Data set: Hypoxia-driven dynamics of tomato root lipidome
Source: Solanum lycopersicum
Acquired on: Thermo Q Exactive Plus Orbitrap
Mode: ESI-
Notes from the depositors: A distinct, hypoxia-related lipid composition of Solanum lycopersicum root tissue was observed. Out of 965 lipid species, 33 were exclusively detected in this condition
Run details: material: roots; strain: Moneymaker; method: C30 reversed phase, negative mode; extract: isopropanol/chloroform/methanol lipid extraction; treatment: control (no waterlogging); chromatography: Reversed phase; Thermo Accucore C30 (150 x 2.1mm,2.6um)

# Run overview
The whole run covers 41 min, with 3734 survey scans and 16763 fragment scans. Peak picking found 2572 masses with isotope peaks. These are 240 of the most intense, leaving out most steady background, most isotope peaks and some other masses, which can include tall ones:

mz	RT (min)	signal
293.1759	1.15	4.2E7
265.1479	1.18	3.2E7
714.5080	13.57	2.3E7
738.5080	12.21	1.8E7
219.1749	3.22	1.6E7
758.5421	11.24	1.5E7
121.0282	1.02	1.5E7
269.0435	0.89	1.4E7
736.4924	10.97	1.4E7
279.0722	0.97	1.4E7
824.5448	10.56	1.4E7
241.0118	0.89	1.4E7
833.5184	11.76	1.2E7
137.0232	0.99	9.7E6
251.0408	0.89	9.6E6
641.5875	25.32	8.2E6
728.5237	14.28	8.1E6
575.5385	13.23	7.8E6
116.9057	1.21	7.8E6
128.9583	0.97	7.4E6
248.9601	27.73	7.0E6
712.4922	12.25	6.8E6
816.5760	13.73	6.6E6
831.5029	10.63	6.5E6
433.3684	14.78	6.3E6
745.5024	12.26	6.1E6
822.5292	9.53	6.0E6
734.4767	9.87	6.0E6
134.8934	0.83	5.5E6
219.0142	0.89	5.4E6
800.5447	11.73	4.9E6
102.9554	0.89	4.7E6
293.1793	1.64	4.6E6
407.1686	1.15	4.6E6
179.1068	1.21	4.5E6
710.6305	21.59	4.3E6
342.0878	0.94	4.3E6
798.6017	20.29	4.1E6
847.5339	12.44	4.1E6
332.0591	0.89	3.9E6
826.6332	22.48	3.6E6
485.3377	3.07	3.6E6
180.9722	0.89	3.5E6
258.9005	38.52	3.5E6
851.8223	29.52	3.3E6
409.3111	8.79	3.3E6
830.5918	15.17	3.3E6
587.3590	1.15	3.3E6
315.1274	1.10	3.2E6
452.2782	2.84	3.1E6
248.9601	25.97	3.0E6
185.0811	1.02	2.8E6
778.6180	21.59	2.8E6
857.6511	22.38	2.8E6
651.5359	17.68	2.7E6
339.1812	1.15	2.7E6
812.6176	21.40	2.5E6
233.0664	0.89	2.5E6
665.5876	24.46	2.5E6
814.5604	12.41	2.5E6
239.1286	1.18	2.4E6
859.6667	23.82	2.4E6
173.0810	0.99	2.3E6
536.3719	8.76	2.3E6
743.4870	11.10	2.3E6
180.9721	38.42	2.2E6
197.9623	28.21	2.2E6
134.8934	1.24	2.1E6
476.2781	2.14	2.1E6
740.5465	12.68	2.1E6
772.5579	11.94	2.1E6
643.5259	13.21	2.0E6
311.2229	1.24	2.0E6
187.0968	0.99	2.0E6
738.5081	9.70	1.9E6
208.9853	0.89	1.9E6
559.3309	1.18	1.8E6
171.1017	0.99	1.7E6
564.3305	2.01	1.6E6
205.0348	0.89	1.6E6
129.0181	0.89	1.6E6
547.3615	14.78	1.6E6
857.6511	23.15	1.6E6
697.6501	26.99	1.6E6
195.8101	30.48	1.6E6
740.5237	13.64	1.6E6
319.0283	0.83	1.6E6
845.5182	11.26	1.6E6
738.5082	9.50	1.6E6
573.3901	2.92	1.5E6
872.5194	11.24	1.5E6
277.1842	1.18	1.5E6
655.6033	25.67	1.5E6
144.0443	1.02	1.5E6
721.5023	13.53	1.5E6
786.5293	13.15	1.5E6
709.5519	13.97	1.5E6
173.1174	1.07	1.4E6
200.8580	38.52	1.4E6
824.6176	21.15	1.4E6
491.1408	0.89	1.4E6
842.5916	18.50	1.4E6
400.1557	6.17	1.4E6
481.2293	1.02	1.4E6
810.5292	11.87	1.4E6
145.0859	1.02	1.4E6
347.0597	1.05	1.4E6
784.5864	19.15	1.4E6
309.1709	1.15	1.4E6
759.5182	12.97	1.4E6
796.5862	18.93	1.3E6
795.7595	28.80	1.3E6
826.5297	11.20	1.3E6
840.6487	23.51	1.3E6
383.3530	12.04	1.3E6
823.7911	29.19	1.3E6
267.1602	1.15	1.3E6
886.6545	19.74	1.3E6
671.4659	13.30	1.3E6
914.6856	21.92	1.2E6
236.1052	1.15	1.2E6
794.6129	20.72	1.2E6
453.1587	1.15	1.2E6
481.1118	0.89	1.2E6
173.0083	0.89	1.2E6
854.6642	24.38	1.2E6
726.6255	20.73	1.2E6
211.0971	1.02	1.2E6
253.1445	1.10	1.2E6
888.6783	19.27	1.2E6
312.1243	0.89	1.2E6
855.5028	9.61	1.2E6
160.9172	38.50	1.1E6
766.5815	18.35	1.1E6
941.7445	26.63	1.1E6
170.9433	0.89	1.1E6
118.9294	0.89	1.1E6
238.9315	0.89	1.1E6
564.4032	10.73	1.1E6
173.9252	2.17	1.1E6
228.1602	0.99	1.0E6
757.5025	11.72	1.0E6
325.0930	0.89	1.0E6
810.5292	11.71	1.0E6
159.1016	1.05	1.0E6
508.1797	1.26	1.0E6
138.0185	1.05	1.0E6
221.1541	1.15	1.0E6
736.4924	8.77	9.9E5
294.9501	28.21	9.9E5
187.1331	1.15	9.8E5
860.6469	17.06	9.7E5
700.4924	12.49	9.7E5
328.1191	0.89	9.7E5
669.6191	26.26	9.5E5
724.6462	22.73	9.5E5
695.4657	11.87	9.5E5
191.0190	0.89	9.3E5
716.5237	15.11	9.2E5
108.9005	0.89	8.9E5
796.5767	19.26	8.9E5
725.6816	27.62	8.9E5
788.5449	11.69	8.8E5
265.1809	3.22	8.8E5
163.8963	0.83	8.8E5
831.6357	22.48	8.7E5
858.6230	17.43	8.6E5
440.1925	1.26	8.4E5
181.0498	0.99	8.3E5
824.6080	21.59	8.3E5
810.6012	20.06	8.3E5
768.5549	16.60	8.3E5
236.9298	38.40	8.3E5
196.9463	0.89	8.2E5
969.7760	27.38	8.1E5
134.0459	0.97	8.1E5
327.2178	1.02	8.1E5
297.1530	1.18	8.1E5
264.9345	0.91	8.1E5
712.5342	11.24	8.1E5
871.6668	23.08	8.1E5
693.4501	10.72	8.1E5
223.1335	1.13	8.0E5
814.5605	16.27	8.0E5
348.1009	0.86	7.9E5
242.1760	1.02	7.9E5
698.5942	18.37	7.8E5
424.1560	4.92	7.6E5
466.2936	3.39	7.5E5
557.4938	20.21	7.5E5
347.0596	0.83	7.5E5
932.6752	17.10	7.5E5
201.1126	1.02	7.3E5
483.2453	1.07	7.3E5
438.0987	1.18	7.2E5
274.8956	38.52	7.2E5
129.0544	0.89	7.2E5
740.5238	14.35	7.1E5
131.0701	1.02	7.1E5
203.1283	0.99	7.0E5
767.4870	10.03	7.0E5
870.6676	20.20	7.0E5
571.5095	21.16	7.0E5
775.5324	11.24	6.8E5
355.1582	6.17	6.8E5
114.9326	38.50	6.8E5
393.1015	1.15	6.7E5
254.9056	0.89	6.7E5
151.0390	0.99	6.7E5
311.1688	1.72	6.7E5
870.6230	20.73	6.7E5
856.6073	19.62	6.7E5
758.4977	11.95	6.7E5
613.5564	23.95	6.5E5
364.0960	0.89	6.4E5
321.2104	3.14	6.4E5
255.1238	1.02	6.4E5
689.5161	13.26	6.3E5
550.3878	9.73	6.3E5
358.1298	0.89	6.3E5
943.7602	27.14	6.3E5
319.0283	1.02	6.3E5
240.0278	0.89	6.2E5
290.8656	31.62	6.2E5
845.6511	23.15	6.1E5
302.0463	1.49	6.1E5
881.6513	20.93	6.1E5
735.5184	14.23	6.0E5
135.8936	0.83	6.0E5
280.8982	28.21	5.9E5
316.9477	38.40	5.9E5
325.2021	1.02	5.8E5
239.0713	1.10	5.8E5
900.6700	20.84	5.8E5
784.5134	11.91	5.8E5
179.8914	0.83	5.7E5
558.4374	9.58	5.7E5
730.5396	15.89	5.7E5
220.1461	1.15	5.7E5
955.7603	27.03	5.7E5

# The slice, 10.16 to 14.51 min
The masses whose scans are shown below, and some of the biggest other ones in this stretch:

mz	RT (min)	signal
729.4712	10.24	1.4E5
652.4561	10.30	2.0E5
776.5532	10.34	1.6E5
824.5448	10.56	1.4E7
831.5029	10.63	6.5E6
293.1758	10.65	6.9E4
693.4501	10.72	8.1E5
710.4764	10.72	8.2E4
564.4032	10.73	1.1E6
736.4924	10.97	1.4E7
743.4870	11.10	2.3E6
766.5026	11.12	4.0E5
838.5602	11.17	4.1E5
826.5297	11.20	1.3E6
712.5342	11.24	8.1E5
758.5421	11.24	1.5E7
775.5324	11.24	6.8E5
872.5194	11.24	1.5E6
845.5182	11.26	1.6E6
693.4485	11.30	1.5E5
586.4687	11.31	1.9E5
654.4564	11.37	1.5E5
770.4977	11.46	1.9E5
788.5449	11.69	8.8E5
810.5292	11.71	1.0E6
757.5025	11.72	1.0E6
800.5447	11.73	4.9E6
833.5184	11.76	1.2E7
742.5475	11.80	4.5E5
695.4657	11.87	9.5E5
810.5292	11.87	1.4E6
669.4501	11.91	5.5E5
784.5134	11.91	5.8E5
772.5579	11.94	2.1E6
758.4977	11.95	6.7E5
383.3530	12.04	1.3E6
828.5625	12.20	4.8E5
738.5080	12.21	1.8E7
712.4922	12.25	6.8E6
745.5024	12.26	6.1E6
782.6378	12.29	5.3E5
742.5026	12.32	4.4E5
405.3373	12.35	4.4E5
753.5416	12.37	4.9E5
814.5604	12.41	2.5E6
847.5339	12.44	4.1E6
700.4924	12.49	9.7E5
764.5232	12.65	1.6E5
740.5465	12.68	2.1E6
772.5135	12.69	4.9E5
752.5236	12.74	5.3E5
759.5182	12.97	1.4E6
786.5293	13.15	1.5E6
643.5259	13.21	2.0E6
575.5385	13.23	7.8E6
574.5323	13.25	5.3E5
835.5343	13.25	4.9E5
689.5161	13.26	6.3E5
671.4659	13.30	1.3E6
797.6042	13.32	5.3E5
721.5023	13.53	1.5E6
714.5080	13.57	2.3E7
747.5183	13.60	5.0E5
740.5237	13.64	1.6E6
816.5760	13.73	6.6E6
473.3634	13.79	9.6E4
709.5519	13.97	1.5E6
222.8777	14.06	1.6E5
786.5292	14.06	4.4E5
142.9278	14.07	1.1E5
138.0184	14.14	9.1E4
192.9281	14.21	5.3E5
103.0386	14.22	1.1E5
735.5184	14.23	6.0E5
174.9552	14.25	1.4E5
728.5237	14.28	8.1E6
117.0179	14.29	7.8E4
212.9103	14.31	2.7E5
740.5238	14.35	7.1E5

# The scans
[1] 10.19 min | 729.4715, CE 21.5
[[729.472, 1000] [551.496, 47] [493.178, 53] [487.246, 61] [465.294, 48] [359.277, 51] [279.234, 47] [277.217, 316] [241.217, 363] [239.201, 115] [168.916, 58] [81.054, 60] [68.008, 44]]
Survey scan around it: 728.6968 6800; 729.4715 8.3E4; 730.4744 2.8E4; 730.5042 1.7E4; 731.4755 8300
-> C39H70O10P-; most likely C39H71O10P as [M-H]-. No structure assigned. Estimated probability 0.94. Likely class: Glycerophospholipids.
Annotated peaks:
- 239.201 = C15H27O2-
- 241.217 = C15H29O2-
- 277.217 = C18H29O2-
- 487.246 = C24H40O8P-
- 729.472 = C39H70O10P- precursor

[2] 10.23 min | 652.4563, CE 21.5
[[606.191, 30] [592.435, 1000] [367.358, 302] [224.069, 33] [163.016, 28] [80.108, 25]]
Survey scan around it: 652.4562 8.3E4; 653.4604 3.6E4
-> lysophosphatidylcholine; LPC 24:0; C32H66NO7P; [M+HCOO]-.
Annotated peaks:
- 367.358 = C24H47O2-
- 592.435 = C31H63NO7P-

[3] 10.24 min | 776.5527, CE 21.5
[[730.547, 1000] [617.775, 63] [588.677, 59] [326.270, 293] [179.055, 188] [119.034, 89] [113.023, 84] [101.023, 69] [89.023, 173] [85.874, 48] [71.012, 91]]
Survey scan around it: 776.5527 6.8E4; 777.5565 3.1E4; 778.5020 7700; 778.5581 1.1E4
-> Ion formula C41H78NO12-; adduct and structure open. Estimated probability 0.99.
Annotated peaks:
- 179.055 = C6H11O6-
- 326.270 = C19H36NO3-
- 730.547 = C40H76NO10-

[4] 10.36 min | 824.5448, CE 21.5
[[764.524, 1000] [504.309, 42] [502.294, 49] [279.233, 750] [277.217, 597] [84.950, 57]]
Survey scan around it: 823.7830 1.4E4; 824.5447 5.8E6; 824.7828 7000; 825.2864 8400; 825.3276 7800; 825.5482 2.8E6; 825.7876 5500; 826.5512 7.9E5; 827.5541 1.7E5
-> phosphatidylcholine; PC 18:2_18:3; C44H78NO8P; [M+HCOO]-.
Annotated peaks:
- 277.217 = C18H29O2-
- 279.233 = C18H31O2-
- 502.294 = C25H45NO7P-
- 504.309 = C25H47NO7P-
- 764.524 = C43H75NO8P-

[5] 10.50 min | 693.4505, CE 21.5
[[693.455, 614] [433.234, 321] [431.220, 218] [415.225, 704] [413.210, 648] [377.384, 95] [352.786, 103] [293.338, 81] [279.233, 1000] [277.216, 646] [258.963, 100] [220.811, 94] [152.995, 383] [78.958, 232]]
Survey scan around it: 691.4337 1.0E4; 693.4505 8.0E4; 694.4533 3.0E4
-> [M-H]- of PA 18:2_18:3, C39H67O8P (rule-based lipid annotation).
Annotated peaks:
- 152.995 = C3H6O5P-
- 277.216 = C18H29O2-
- 279.233 = C18H31O2-
- 413.210 = C21H34O6P-
- 415.225 = C21H36O6P-
- 431.220 = C21H36O7P-
- 433.234 = C21H38O7P-
- 693.455 = C39H66O8P- precursor

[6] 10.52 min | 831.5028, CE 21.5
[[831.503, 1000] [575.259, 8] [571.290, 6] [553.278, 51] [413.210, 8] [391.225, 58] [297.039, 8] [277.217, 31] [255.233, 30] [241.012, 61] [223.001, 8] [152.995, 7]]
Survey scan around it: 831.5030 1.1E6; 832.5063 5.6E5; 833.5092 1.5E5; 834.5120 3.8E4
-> PI 16:0_18:3, C43H77O13P, [M-H]-; phosphatidylinositol by its class-specific fragments.
Annotated peaks:
- 223.001 = C6H8O7P-
- 241.012 = C6H10O8P-
- 255.233 = C16H31O2-
- 277.217 = C18H29O2-
- 297.039 = C16H9O6-
- 391.225 = C19H36O6P-
- 413.210 = C21H34O6P-
- 553.278 = C25H46O11P-
- 831.503 = C43H76O13P- precursor

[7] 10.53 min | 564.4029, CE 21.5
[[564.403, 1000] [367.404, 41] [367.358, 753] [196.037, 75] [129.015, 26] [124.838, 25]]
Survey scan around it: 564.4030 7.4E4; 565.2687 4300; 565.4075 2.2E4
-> Lipid: LPE 24:0 (C29H60NO7P, [M-H]-).
Annotated peaks:
- 196.037 = C5H11NO5P-
- 367.358 = C24H47O2-
- 564.403 = C29H59NO7P- precursor

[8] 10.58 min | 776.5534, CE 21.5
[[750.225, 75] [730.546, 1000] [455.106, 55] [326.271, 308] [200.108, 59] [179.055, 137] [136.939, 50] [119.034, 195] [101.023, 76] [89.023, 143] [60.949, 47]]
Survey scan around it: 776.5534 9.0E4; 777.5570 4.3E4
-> Ion formula C41H78NO12-; adduct and structure open. Estimated probability 0.99.
Annotated peaks:
- 179.055 = C6H11O6-
- 200.108 = C13H14NO-
- 730.546 = C40H76NO10-

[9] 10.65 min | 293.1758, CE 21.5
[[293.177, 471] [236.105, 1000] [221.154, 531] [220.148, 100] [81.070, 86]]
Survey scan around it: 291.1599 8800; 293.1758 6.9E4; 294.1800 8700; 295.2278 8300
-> C17H25O4-; most likely C17H26O4 as [M-H]-. No structure assigned. Estimated probability 0.99.
Annotated peaks:
- 81.070 = C6H9-
- 220.148 = C14H20O2-•
- 221.154 = C14H21O2-
- 236.105 = C13H16O4-•
- 293.177 = C17H25O4- precursor
Candidates for C17H26O4 [M-H]-, with the chance of each:
- 0.37 CC(C)(C)C1=CC(O)(CCC(=O)O)C=C(C(C)(C)C)C1=O
- 0.04 CCOC(=O)C1=CC(O)(C(C)(C)C)C(=O)C(C(C)(C)C)=C1
- 0.04 (3,5-ditert-butyl-4-hydroxyphenyl) 3-hydroxypropanoate, CC(C)(C)c1cc(OC(=O)CCO)cc(C(C)(C)C)c1O
- 0.55 something else

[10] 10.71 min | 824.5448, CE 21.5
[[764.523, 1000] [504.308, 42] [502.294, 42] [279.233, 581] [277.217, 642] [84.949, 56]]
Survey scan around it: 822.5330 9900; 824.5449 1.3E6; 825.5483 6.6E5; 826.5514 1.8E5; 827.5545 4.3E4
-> Level 3: PC 18:2_18:3 | C44H78NO8P | [M+HCOO]-.
Annotated peaks:
- 277.217 = C18H29O2-
- 279.233 = C18H31O2-
- 502.294 = C25H45NO7P-
- 504.308 = C25H47NO7P-
- 764.523 = C43H75NO8P-

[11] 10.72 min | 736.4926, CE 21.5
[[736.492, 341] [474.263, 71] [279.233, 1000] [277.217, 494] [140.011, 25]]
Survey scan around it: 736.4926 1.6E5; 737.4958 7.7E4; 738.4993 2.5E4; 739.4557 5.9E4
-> Lipid: PE 18:2_18:3 (C41H72NO8P, [M-H]-).
Annotated peaks:
- 277.217 = C18H29O2-
- 279.233 = C18H31O2-
- 474.263 = C23H41NO7P-
- 736.492 = C41H71NO8P- precursor

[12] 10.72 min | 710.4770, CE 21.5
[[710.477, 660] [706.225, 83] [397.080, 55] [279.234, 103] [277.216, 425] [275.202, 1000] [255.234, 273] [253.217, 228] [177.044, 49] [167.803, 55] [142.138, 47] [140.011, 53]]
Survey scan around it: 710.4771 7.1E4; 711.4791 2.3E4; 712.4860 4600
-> [M-H]- of PE 34:4, C39H70NO8P (rule-based lipid annotation). Only the total of carbons and double bonds is known.
Annotated peaks:
- 140.011 = C2H7NO4P-
- 253.217 = C16H29O2-
- 255.234 = C16H31O2-
- 275.202 = C18H27O2-
- 277.216 = C18H29O2-
- 710.477 = C39H69NO8P- precursor

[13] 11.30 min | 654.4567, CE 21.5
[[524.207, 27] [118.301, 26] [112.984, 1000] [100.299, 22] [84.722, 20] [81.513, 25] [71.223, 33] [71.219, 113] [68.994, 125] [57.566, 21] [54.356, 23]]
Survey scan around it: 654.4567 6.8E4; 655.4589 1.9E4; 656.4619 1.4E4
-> Ion formula probably C34H65NNaO9-. This ion alone may not settle the call.

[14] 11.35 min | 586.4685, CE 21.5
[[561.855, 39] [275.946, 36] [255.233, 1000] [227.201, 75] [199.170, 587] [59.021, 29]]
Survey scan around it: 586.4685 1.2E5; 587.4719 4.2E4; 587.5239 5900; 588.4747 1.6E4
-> Ion formula probably C33H64NO7-. Estimated probability 0.78.
Annotated peaks:
- 199.170 = C12H23O2-
- 227.201 = C14H27O2-
- 255.233 = C16H31O2-

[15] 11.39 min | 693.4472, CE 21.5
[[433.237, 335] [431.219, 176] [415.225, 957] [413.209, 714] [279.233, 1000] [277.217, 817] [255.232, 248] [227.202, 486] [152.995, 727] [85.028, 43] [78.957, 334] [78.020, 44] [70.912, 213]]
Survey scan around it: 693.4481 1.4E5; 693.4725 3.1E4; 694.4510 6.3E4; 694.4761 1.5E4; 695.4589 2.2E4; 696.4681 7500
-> Ion formula C39H66O8P-; adduct and structure open. Estimated probability 1.00. Likely class: Glycerophospholipids.
Annotated peaks:
- 227.202 = C14H27O2-
- 277.217 = C18H29O2-
- 279.233 = C18H31O2-
- 413.209 = C21H34O6P-
- 415.225 = C21H36O6P-
- 431.219 = C21H36O7P-
- 433.237 = C21H38O7P-

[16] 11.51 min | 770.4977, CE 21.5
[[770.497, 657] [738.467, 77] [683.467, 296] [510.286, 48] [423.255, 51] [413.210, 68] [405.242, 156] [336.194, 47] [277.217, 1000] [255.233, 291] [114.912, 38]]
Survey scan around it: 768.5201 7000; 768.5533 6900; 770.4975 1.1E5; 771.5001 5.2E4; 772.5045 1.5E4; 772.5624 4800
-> Ion formula C41H73NO10P-; adduct and structure open. Estimated probability 1.00. Likely class: Glycerophospholipids.
Annotated peaks:
- 255.233 = C16H31O2-
- 277.217 = C18H29O2-
- 336.194 = C15H31NO5P-
- 405.242 = C20H38O6P-
- 413.210 = C21H34O6P-
- 423.255 = C27H35O4-
- 770.497 = C41H73NO10P- precursor

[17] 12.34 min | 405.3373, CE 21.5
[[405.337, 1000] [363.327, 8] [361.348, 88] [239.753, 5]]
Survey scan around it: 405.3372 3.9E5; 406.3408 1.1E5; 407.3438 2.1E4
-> C26H45O3-; most likely C26H46O3 as [M-H]-. No structure assigned. Estimated probability 0.99.
Annotated peaks:
- 361.348 = C25H45O-
- 363.327 = C24H43O2-
- 405.337 = C26H45O3- precursor
Candidates for C26H46O3 [M-H]-, with the chance of each:
- 0.14 CCCCCCCCCCCCCCCCCCCCCc1cc(O)cc(=O)o1 (in silico)
- 0.86 something else

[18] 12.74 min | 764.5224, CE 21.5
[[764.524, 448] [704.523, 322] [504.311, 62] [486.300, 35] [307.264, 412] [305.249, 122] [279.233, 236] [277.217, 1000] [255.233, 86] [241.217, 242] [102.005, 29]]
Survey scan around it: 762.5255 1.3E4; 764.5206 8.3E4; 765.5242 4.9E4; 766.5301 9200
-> C43H75NO8P-; most likely C43H76NO8P as [M-H]-. No structure assigned. Estimated probability 0.92. Likely class: Glycerophospholipids.
Annotated peaks:
- 241.217 = C15H29O2-
- 255.233 = C16H31O2-
- 277.217 = C18H29O2-
- 279.233 = C18H31O2-
- 307.264 = C20H35O2-
- 764.524 = C43H75NO8P- precursor

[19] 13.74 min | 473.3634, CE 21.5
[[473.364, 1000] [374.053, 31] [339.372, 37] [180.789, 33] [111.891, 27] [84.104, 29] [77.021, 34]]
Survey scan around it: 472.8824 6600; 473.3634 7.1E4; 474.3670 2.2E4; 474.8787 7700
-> Ion formula probably C30H49O4-.

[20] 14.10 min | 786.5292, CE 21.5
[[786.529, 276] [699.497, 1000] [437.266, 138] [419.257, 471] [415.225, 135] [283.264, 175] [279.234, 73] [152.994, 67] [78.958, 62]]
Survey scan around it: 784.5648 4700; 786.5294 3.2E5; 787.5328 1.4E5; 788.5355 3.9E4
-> C42H77NO10P-; most likely C42H78NO10P as [M-H]-. No structure assigned. Estimated probability 1.00. Likely class: Glycerophospholipids.
Annotated peaks:
- 283.264 = C18H35O2-
- 415.225 = C21H36O6P-
- 419.257 = C21H40O6P-
- 437.266 = C21H42O7P-
- 699.497 = C39H72O8P-
- 786.529 = C42H77NO10P- precursor

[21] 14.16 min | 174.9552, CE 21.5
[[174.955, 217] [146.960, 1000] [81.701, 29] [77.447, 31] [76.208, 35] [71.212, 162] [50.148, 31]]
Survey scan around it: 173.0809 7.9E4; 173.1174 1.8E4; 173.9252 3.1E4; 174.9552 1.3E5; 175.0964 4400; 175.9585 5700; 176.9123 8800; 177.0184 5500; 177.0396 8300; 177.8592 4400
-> Likely inorganic or metal-containing ion. This scan alone may not settle the call. Estimated probability 0.78.

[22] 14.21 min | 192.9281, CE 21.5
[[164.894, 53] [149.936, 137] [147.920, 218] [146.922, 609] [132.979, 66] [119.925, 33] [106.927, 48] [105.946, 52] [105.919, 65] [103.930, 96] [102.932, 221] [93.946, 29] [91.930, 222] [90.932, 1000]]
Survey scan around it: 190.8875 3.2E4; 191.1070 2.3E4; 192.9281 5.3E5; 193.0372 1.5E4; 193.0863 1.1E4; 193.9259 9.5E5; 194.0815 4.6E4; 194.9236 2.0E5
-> Likely inorganic or metal-containing ion. Estimated probability 0.80.

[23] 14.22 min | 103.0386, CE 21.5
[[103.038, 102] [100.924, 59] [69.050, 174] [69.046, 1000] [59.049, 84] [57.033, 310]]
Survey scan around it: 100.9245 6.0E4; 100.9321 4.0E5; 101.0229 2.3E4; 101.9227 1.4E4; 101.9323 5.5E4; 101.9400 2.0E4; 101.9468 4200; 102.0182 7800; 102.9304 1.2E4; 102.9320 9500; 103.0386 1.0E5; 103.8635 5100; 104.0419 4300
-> Losses from the precursor: H2S to 69.050, CH2O2 to 57.033.

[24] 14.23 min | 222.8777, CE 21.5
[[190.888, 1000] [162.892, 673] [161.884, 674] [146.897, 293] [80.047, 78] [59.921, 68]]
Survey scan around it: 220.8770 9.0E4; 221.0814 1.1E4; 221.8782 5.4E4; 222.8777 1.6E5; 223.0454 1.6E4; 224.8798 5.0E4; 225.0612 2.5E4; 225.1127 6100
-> Likely inorganic or metal-containing ion. Estimated probability 0.80.

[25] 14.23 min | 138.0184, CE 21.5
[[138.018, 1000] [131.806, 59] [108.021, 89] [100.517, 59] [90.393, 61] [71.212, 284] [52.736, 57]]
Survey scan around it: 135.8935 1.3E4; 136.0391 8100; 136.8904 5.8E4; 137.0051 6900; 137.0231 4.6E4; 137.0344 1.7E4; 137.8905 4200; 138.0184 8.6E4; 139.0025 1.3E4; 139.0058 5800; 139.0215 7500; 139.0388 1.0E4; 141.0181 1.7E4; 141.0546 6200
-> Likely inorganic or metal-containing ion. This scan alone may not settle the call. Estimated probability 0.78.

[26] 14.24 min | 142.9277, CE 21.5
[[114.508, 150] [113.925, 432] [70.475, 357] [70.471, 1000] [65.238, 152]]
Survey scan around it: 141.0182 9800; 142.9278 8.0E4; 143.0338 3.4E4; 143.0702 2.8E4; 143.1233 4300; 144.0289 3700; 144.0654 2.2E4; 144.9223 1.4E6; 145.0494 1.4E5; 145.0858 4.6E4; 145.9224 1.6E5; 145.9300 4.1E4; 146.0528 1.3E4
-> Likely inorganic or metal-containing ion. This scan alone may not settle the call. Estimated probability 0.78.

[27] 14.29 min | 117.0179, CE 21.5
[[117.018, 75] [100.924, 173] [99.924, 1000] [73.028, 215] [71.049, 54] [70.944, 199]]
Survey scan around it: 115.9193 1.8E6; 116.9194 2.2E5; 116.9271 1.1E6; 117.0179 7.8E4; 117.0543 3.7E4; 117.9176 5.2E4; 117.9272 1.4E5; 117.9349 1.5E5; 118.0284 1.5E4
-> Likely inorganic or metal-containing ion. Estimated probability 0.80. The spectrum may be mixed.

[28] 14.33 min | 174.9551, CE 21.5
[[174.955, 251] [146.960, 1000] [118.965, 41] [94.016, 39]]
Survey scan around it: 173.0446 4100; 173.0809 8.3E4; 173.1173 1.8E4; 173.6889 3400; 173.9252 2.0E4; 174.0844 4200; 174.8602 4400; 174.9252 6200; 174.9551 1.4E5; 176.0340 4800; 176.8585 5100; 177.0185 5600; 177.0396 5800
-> Likely inorganic or metal-containing ion. This scan alone may not settle the call. Estimated probability 0.78.

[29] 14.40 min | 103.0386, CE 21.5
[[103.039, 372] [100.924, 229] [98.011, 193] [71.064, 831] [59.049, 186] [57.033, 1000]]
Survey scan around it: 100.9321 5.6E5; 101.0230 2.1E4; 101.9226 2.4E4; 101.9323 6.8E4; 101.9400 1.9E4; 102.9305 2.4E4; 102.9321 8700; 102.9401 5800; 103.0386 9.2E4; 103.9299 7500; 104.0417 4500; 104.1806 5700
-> Losses from the precursor: CO2 to 59.049, CH2O2 to 57.033.

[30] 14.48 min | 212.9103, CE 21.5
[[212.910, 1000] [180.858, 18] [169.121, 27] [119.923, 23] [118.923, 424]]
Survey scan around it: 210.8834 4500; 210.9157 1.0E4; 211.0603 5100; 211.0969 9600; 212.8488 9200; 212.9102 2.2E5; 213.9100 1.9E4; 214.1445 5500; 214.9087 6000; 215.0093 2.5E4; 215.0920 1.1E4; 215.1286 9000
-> Likely inorganic or metal-containing ion. Estimated probability 0.80.

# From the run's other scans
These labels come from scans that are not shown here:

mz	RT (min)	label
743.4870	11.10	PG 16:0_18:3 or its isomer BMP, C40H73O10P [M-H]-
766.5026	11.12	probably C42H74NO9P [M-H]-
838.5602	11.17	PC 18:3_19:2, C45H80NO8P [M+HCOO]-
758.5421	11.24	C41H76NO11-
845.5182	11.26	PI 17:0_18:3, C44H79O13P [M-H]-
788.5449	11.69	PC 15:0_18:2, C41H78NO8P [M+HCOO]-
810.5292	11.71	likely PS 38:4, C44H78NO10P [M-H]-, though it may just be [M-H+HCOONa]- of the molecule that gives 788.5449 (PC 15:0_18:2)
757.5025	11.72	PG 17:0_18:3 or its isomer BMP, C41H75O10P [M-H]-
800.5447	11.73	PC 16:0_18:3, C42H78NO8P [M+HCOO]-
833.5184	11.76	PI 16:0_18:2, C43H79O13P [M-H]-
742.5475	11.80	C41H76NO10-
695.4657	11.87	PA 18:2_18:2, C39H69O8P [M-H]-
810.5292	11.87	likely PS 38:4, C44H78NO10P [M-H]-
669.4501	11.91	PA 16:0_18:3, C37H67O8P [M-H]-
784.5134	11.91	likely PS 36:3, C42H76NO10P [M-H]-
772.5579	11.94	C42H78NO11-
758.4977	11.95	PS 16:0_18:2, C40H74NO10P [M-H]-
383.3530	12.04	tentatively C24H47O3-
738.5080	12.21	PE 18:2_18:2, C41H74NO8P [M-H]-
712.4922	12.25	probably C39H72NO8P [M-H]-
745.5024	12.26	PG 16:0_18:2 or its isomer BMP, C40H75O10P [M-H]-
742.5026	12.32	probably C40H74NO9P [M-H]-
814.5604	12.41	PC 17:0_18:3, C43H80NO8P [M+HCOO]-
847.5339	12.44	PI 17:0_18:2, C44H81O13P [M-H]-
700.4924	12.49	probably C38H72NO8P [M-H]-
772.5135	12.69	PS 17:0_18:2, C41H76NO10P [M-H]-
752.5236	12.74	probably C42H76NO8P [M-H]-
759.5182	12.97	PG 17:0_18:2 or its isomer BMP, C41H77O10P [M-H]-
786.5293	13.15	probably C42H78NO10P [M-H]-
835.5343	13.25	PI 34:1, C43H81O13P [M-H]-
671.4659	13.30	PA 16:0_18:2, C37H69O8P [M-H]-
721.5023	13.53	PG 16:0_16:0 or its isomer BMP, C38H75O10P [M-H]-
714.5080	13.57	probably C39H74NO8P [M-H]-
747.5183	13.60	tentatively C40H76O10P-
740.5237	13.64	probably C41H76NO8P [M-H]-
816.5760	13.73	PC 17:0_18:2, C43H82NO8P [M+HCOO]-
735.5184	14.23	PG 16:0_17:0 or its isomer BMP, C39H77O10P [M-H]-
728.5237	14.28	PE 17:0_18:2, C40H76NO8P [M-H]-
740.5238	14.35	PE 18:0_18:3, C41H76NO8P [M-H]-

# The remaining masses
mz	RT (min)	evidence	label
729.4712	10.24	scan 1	probably C39H71O10P [M-H]-
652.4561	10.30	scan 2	LPC 24:0, C32H66NO7P [M+HCOO]-
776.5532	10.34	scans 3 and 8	C41H78NO12-
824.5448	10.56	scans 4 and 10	PC 18:2_18:3, C44H78NO8P [M+HCOO]-
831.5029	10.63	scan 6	PI 16:0_18:3, C43H77O13P [M-H]-
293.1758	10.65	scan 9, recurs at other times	probably C17H26O4 [M-H]- (perhaps background, or a peak's tail)
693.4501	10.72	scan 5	PA 18:2_18:3, C39H67O8P [M-H]-
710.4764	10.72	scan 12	PE 34:4, C39H70NO8P [M-H]-
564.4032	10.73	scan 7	LPE 24:0, C29H60NO7P [M-H]-
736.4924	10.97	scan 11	PE 18:2_18:3, C41H72NO8P [M-H]-
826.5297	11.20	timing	probably [M+HCOO+HCOONa]- of the molecule that gives 758.5421 (C40H75NO9)
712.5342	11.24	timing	probably [M-H]- of the molecule that gives 758.5421 (C40H75NO9)
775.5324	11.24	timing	probably [M+NO3]- of the molecule that gives 758.5421 (C40H75NO9)
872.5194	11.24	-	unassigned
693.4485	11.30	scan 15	C39H66O8P-
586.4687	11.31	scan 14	tentatively C33H64NO7-
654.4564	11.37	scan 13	tentatively C34H65NNaO9-
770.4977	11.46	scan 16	C41H73NO10P-
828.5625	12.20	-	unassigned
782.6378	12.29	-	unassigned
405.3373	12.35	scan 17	probably C26H46O3 [M-H]-
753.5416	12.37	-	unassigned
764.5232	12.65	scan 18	probably C43H76NO8P [M-H]-
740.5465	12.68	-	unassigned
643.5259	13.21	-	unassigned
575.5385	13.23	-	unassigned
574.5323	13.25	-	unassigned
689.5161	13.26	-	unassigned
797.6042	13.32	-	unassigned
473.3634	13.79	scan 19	tentatively C30H49O4-
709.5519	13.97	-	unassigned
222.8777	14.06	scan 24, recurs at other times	probably an inorganic or metal-containing ion (perhaps background, or a peak's tail)
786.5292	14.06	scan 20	probably C42H78NO10P [M-H]-
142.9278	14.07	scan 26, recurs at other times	probably an inorganic or metal-containing ion (perhaps background, or a peak's tail)
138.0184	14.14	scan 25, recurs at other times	probably an inorganic or metal-containing ion (perhaps background, or a peak's tail)
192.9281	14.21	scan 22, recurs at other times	probably an inorganic or metal-containing ion (perhaps background, or a peak's tail)
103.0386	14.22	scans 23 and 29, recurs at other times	unassigned (perhaps background, or a peak's tail)
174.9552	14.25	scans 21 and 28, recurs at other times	probably an inorganic or metal-containing ion (perhaps background, or a peak's tail)
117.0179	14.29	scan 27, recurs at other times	probably an inorganic or metal-containing ion (perhaps background, or a peak's tail)
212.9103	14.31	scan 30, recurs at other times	probably an inorganic or metal-containing ion (perhaps background, or a peak's tail)

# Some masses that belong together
- At 11.24 min, 4 masses probably come from one molecule, C40H75NO9: 758.5421 [M+HCOO]-, 712.5342 [M-H]-, 775.5324 [M+NO3]- and 826.5297 [M+HCOO+HCOONa]-.